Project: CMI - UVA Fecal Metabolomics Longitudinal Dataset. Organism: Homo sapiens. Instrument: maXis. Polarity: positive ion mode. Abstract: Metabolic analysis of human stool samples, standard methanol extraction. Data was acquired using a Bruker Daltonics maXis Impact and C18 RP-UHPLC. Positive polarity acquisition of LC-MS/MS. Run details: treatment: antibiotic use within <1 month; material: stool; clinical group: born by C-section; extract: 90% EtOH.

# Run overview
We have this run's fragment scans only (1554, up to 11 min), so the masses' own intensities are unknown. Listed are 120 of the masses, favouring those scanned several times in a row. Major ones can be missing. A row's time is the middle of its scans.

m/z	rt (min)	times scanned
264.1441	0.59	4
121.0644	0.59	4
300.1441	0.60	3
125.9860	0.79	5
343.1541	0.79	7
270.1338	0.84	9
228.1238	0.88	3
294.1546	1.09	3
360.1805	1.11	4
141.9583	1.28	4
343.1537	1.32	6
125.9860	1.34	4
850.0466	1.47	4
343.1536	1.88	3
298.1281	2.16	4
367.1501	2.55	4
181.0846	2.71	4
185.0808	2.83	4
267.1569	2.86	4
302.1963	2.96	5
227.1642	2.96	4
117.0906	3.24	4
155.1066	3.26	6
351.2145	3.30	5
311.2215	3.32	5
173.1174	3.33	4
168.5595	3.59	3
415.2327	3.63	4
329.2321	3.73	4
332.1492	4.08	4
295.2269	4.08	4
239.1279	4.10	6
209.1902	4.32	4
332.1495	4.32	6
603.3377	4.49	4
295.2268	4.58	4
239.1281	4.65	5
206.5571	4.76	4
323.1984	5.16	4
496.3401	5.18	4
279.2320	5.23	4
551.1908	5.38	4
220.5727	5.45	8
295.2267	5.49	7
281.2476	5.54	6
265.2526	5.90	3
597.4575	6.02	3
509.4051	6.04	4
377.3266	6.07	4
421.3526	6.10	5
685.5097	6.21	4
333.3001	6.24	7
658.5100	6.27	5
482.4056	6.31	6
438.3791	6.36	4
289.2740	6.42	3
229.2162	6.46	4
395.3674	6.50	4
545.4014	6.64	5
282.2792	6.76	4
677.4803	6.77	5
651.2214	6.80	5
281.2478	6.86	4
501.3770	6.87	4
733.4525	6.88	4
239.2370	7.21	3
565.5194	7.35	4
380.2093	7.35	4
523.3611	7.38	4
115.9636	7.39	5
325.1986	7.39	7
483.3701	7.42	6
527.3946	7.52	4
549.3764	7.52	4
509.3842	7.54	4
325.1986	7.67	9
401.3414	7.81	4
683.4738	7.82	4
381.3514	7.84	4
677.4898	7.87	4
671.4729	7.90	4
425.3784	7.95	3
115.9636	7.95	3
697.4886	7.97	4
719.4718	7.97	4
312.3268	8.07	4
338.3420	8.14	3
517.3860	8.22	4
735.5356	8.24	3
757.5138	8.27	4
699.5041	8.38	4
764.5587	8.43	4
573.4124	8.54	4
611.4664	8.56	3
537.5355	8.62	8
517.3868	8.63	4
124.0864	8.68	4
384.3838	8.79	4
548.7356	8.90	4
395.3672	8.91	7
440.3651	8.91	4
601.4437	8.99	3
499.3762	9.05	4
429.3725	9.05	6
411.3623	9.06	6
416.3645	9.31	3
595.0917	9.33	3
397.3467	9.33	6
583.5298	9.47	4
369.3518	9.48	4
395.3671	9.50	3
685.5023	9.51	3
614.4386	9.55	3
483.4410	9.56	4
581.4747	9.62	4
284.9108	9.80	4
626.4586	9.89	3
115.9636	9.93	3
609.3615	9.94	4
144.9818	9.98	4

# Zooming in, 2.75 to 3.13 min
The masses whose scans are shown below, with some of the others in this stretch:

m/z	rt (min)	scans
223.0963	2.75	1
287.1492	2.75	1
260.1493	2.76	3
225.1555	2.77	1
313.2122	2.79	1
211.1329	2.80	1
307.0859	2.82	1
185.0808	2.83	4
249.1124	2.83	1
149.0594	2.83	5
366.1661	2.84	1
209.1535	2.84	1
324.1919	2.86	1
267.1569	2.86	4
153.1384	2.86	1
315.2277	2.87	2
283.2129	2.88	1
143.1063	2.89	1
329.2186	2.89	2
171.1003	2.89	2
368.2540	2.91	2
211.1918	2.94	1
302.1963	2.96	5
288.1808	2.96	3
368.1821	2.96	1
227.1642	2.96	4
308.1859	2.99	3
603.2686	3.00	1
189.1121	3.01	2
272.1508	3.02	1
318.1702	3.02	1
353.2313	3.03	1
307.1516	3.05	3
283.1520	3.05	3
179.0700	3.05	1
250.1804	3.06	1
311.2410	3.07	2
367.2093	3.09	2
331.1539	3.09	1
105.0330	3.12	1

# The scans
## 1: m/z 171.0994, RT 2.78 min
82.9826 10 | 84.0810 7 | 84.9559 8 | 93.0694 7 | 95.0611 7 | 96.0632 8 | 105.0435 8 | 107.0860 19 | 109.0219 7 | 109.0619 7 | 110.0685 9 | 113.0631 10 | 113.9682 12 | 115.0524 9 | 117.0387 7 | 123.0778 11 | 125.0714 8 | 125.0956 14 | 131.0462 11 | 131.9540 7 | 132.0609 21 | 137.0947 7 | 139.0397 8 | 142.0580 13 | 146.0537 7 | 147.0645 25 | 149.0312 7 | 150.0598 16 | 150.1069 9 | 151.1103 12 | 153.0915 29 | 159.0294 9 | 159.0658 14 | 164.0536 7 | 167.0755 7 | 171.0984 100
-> Fragments with one fitting formula: 125.0956 C8H13O+, 93.0694 C7H9+. No confident formula. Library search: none.

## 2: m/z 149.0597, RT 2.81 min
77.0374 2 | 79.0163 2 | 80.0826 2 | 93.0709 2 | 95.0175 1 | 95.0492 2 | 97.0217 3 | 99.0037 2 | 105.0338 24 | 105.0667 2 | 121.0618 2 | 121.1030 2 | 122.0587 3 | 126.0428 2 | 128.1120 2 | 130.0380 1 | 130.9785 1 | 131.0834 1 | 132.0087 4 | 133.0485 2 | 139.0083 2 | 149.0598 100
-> Ion C9H9O2+, likely [M+H]+ of C9H8O2; structure open.
Structure candidates for C9H8O2 [M+H]+, most likely first: Vinyl benzoate, C=COC(=O)c1ccccc1 (10%); Sistopyrone, C=C=CCc1ccoc(=O)c1 (8%); other (82%)
Peaks: m/z 77.0374 C6H5+ loss of C3H4O2; m/z 95.0492 C6H7O+ loss of C3H2O; m/z 105.0338 C7H5O+ loss of C2H4O; m/z 149.0598 precursor

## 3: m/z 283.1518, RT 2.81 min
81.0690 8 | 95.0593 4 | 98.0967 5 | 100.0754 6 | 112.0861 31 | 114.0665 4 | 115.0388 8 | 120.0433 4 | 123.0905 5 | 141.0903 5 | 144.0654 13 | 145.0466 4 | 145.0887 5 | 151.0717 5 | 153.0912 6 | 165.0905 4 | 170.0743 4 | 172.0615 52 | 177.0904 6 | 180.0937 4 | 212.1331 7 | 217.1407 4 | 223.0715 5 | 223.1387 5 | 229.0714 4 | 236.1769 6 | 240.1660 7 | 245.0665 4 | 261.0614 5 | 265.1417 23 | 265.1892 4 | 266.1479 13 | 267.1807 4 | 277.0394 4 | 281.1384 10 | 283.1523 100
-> Precursor loses H2O to 265.1417. Fragments with one fitting formula: 141.0903 C8H13O2+, 115.0388 C5H7O3+, 112.0861 C5H10N3+, 100.0754 C5H10NO+, 98.0967 C6H12N+. No confident formula. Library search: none.

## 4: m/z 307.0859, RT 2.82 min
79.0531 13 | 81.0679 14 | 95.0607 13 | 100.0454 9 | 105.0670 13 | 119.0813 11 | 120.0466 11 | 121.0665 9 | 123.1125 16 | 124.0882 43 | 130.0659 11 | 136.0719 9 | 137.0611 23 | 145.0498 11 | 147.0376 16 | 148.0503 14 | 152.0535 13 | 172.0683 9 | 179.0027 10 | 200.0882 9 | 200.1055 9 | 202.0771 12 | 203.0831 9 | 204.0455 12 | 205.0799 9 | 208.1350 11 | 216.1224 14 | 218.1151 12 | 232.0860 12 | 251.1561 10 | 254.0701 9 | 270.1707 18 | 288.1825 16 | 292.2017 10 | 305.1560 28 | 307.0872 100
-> Fragments with one fitting formula: 95.0607 C5H7N2+. No confident formula. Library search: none.

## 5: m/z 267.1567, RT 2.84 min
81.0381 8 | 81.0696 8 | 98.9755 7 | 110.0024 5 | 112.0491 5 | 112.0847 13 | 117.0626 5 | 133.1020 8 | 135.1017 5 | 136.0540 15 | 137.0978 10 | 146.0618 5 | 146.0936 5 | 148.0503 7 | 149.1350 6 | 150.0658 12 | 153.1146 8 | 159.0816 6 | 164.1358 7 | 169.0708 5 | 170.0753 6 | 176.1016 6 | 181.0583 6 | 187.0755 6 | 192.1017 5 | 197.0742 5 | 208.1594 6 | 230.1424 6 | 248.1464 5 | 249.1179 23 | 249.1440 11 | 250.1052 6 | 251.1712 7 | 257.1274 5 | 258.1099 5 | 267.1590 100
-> Fragments with one fitting formula: 135.1017 C6H15O3+, 81.0696 C6H9+. No confident formula. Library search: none.

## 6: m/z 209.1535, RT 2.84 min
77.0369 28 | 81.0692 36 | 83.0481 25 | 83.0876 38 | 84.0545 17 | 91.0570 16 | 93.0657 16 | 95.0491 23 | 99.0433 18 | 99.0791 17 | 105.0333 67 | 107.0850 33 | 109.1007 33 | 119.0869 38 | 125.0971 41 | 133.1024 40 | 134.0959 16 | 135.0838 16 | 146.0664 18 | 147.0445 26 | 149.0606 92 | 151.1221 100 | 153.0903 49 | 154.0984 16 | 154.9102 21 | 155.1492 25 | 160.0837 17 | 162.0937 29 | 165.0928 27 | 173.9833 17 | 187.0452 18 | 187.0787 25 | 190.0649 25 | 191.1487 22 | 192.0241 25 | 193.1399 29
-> Tentative composition C13H21O2+. Much of the strong signal is not assigned to this ion.

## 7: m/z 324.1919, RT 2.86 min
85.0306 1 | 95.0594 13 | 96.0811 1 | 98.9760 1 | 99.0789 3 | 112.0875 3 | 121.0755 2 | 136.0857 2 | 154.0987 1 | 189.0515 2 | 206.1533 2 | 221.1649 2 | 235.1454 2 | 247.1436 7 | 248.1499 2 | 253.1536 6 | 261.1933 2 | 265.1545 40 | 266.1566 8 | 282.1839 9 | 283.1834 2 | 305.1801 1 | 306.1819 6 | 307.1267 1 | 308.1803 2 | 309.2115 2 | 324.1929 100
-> Tentative composition C16H26N3O4+.
Peaks: m/z 95.0594 C5H7N2+; m/z 112.0875 C5H10N3+; m/z 121.0755 C7H9N2+; m/z 136.0857 C7H10N3+ loss of C9H16O4; m/z 206.1533 C13H20NO+ loss of C3H6N2O3; m/z 221.1649 C13H21N2O+ loss of C3H5NO3; m/z 247.1436 C14H19N2O2+ loss of C2H7NO2; m/z 253.1536 C13H21N2O3+ loss of C3H5NO; m/z 265.1545 C14H21N2O3+ loss of C2H5NO; m/z 324.1929 precursor

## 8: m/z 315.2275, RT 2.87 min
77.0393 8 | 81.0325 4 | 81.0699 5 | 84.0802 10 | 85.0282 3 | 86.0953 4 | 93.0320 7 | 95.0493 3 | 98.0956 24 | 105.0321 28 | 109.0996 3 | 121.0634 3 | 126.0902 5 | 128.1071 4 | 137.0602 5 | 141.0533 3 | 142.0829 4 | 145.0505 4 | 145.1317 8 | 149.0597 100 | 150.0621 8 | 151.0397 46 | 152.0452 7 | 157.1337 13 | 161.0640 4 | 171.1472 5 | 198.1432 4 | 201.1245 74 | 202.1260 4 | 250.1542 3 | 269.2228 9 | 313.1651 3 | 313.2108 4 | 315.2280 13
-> Fragments with one fitting formula: 157.1337 C8H17N2O+, 84.0802 C5H10N+. No confident formula. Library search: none.

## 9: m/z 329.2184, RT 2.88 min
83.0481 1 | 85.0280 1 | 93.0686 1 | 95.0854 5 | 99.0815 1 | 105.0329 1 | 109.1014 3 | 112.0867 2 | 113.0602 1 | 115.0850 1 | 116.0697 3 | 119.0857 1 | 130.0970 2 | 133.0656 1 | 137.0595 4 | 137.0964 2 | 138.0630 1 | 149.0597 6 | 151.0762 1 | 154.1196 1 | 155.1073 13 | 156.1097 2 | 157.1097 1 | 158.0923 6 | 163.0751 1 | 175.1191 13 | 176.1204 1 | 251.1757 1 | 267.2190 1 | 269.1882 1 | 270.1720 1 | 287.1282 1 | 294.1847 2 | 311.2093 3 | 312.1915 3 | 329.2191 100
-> Ion C15H29N4O4+, likely [M+H]+ of C15H28N4O4; structure open. Class: Carboxylic acids and derivatives.
Peaks: m/z 83.0481 C5H7O+; m/z 85.0280 C4H5O2+; m/z 95.0854 C7H11+; m/z 105.0329 C7H5O+; m/z 109.1014 C8H13+; m/z 112.0867 C5H10N3+; m/z 113.0602 C6H9O2+; m/z 116.0697 C5H10NO2+; m/z 119.0857 C9H11+; m/z 130.0970 C5H12N3O+ loss of C10H17NO3; m/z 137.0595 C8H9O2+ loss of C7H20N4O2; m/z 137.0964 C9H13O+ loss of C6H16N4O3; m/z 149.0597 C9H9O2+; m/z 158.0923 C6H12N3O2+ loss of C9H17NO2; m/z 163.0751 C10H11O2+; m/z 175.1191 C6H15N4O2+ loss of C9H14O2; m/z 251.1757 C14H23N2O2+ loss of CH6N2O2; m/z 312.1915 C15H26N3O4+ loss of NH3; m/z 329.2191 precursor

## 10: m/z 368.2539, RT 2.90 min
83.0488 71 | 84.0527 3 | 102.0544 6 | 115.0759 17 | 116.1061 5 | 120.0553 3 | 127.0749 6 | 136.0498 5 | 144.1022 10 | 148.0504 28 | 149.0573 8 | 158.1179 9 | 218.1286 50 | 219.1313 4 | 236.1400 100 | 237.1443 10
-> Ion C19H34N3O4+, likely [M+H]+ of C19H33N3O4; structure open. A better scan would help confirm this.
Peaks: m/z 83.0488 C5H7O+; m/z 102.0544 C4H8NO2+; m/z 115.0759 C6H11O2+; m/z 116.1061 C6H14NO+; m/z 127.0749 C7H11O2+; m/z 136.0498 C6H6N3O+; m/z 144.1022 C7H14NO2+; m/z 148.0504 C7H6N3O+; m/z 158.1179 C8H16NO2+; m/z 236.1400 C14H20O3+•

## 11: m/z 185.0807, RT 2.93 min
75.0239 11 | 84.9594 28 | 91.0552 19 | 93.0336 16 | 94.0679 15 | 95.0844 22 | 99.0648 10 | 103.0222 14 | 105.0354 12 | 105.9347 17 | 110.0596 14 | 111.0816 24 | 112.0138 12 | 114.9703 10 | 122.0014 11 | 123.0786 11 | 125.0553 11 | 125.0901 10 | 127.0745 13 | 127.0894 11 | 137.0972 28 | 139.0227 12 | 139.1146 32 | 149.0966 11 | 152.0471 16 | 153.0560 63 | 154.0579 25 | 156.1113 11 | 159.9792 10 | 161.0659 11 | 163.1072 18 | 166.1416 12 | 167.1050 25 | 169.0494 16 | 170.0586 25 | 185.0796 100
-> Tentative composition C9H13O4+.

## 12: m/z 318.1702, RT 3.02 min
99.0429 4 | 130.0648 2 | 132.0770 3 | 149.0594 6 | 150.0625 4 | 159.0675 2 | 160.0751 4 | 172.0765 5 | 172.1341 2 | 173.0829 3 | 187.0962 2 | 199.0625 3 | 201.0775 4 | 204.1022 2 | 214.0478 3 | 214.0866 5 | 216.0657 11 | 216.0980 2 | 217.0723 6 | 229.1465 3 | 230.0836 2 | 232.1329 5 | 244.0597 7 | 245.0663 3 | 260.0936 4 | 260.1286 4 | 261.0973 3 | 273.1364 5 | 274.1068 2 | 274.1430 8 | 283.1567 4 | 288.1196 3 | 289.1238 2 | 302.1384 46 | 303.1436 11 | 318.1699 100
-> Tentative composition C18H24NO4+.
Peaks: m/z 99.0429 C5H7O2+; m/z 130.0648 C9H8N+ loss of C9H16O4; m/z 149.0594 C9H9O2+ loss of C9H15NO2; m/z 160.0751 C10H10NO+ loss of C8H14O3; m/z 187.0962 C9H15O4+ loss of C9H9N; m/z 204.1022 C12H14NO2+ loss of C6H10O2; m/z 214.0866 C13H12NO2+ loss of C5H12O2; m/z 216.0657 C12H10NO3+ loss of C6H14O; m/z 217.0723 C12H11NO3+•; m/z 232.1329 C14H18NO2+ loss of C4H6O2; m/z 274.1068 C15H16NO4+ loss of C3H8; m/z 274.1430 C16H20NO3+ loss of C2H4O; m/z 302.1384 C17H20NO4+ loss of CH4; m/z 318.1699 precursor

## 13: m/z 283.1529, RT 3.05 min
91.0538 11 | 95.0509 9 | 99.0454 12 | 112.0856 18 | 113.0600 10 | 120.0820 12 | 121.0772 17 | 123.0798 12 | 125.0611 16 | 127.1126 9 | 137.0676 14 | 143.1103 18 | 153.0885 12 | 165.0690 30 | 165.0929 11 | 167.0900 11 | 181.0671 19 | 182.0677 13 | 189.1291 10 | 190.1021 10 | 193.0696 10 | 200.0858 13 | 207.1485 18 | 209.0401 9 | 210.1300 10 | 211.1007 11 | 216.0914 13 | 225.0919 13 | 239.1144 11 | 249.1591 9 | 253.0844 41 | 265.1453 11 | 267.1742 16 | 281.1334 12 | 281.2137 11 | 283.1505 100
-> Fragments with one fitting formula: 123.0798 C8H11O+, 113.0600 C6H9O2+, 91.0538 C7H7+. Possible markers: 91.0538 (benzyl or tropylium). No confident formula. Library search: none.

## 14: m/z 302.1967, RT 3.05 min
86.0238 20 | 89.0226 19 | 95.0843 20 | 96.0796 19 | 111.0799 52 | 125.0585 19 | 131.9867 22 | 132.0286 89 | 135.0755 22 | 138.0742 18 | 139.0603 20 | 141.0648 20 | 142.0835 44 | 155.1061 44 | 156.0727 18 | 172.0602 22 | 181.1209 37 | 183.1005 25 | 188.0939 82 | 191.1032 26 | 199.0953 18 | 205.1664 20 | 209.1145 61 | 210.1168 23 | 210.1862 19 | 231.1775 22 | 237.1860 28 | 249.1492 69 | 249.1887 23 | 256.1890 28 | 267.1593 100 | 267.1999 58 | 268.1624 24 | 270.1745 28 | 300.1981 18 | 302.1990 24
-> Tentative composition C15H28NO5+.

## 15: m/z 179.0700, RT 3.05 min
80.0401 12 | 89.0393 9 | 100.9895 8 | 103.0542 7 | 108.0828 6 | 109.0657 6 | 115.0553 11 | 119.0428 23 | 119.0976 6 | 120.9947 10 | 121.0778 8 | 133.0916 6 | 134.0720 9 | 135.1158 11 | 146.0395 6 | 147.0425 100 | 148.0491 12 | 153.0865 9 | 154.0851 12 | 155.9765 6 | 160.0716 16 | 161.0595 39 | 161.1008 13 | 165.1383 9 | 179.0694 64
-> Ion C10H11O3+, likely [M+H]+ of C10H10O3; structure open. Much of the strong signal is not assigned to this ion.

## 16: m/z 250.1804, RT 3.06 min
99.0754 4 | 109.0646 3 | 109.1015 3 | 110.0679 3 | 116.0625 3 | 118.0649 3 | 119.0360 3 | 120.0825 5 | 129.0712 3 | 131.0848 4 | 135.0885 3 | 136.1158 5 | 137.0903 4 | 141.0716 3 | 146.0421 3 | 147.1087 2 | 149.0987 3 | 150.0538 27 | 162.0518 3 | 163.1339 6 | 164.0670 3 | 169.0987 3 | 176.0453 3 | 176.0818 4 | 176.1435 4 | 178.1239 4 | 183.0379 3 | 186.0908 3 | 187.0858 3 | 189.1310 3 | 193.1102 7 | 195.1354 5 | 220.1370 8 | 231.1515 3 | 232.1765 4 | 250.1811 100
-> Fragments with one fitting formula: 131.0848 C10H11+, 118.0649 C8H8N+, 109.1015 C8H13+, 109.0646 C7H9O+. No confident formula. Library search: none.

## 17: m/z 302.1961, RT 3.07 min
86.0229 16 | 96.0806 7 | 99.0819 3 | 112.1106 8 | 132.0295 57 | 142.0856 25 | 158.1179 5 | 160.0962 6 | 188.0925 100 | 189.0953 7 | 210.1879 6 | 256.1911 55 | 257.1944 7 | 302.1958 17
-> Ion C15H28NO5+, likely [M+H]+ of C15H27NO5; structure open.
Peaks: m/z 86.0229 C3H4NO2+; m/z 96.0806 C6H10N+; m/z 132.0295 C4H6NO4+ loss of C11H22O; m/z 142.0856 C7H12NO2+ loss of C8H16O3; m/z 158.1179 C8H16NO2+ loss of C7H12O3; m/z 160.0962 C7H14NO3+ loss of C8H14O2; m/z 256.1911 C14H26NO3+ loss of CH2O2; m/z 302.1958 precursor

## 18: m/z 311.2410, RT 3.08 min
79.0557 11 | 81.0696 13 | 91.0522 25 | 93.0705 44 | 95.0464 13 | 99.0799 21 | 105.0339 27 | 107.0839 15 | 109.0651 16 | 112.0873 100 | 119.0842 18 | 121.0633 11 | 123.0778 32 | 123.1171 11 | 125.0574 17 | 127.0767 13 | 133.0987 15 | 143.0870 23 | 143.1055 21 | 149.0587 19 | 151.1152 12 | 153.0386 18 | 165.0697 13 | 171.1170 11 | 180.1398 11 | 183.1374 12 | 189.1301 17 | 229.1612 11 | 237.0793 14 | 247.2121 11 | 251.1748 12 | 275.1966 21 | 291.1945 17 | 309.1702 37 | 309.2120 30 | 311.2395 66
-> Fragments with one fitting formula: 123.1171 C9H15+, 109.0651 C7H9O+, 99.0799 C6H11O+, 81.0696 C6H9+. No confident formula. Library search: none.

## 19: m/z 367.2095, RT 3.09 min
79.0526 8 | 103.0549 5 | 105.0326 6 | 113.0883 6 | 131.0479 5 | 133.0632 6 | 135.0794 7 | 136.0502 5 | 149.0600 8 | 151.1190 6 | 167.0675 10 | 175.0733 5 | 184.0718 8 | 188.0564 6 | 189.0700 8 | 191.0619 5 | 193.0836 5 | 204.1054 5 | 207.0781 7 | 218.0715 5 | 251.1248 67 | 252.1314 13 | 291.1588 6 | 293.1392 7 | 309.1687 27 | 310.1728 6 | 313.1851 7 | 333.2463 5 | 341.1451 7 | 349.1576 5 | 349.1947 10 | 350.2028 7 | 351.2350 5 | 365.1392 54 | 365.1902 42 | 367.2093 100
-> Tentative composition C18H32NaO6+.

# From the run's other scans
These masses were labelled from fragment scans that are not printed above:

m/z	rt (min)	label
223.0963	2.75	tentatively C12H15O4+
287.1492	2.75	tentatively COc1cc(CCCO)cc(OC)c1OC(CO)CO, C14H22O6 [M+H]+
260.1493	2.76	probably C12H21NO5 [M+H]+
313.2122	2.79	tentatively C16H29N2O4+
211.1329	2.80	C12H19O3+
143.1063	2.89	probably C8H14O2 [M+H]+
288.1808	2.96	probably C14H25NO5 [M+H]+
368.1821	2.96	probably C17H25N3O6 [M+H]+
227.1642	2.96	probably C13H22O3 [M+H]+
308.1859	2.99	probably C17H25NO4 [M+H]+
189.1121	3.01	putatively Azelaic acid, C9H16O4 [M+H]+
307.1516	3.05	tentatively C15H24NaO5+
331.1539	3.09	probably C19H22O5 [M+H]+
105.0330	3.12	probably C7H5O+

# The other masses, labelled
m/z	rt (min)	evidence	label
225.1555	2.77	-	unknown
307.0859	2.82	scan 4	unknown
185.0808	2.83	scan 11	tentatively C9H13O4+
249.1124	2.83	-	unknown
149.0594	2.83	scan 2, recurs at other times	probably C9H8O2 [M+H]+ (perhaps background, or a peak's tail)
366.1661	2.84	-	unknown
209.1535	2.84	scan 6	tentatively C13H21O2+ (the spectrum may be mixed)
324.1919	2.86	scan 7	tentatively C16H26N3O4+
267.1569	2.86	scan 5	unknown
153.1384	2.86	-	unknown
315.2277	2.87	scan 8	unknown
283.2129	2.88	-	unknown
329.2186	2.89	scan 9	probably C15H28N4O4 [M+H]+
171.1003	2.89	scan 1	unknown
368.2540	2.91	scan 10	probably C19H33N3O4 [M+H]+
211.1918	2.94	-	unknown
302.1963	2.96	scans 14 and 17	probably C15H27NO5 [M+H]+
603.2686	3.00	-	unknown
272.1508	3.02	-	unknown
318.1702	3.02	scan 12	tentatively C18H24NO4+
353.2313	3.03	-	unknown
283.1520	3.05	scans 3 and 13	unknown
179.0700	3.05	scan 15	probably C10H10O3 [M+H]+ (the spectrum may be mixed)
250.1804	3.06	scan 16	unknown
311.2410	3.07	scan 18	unknown
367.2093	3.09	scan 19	tentatively C18H32NaO6+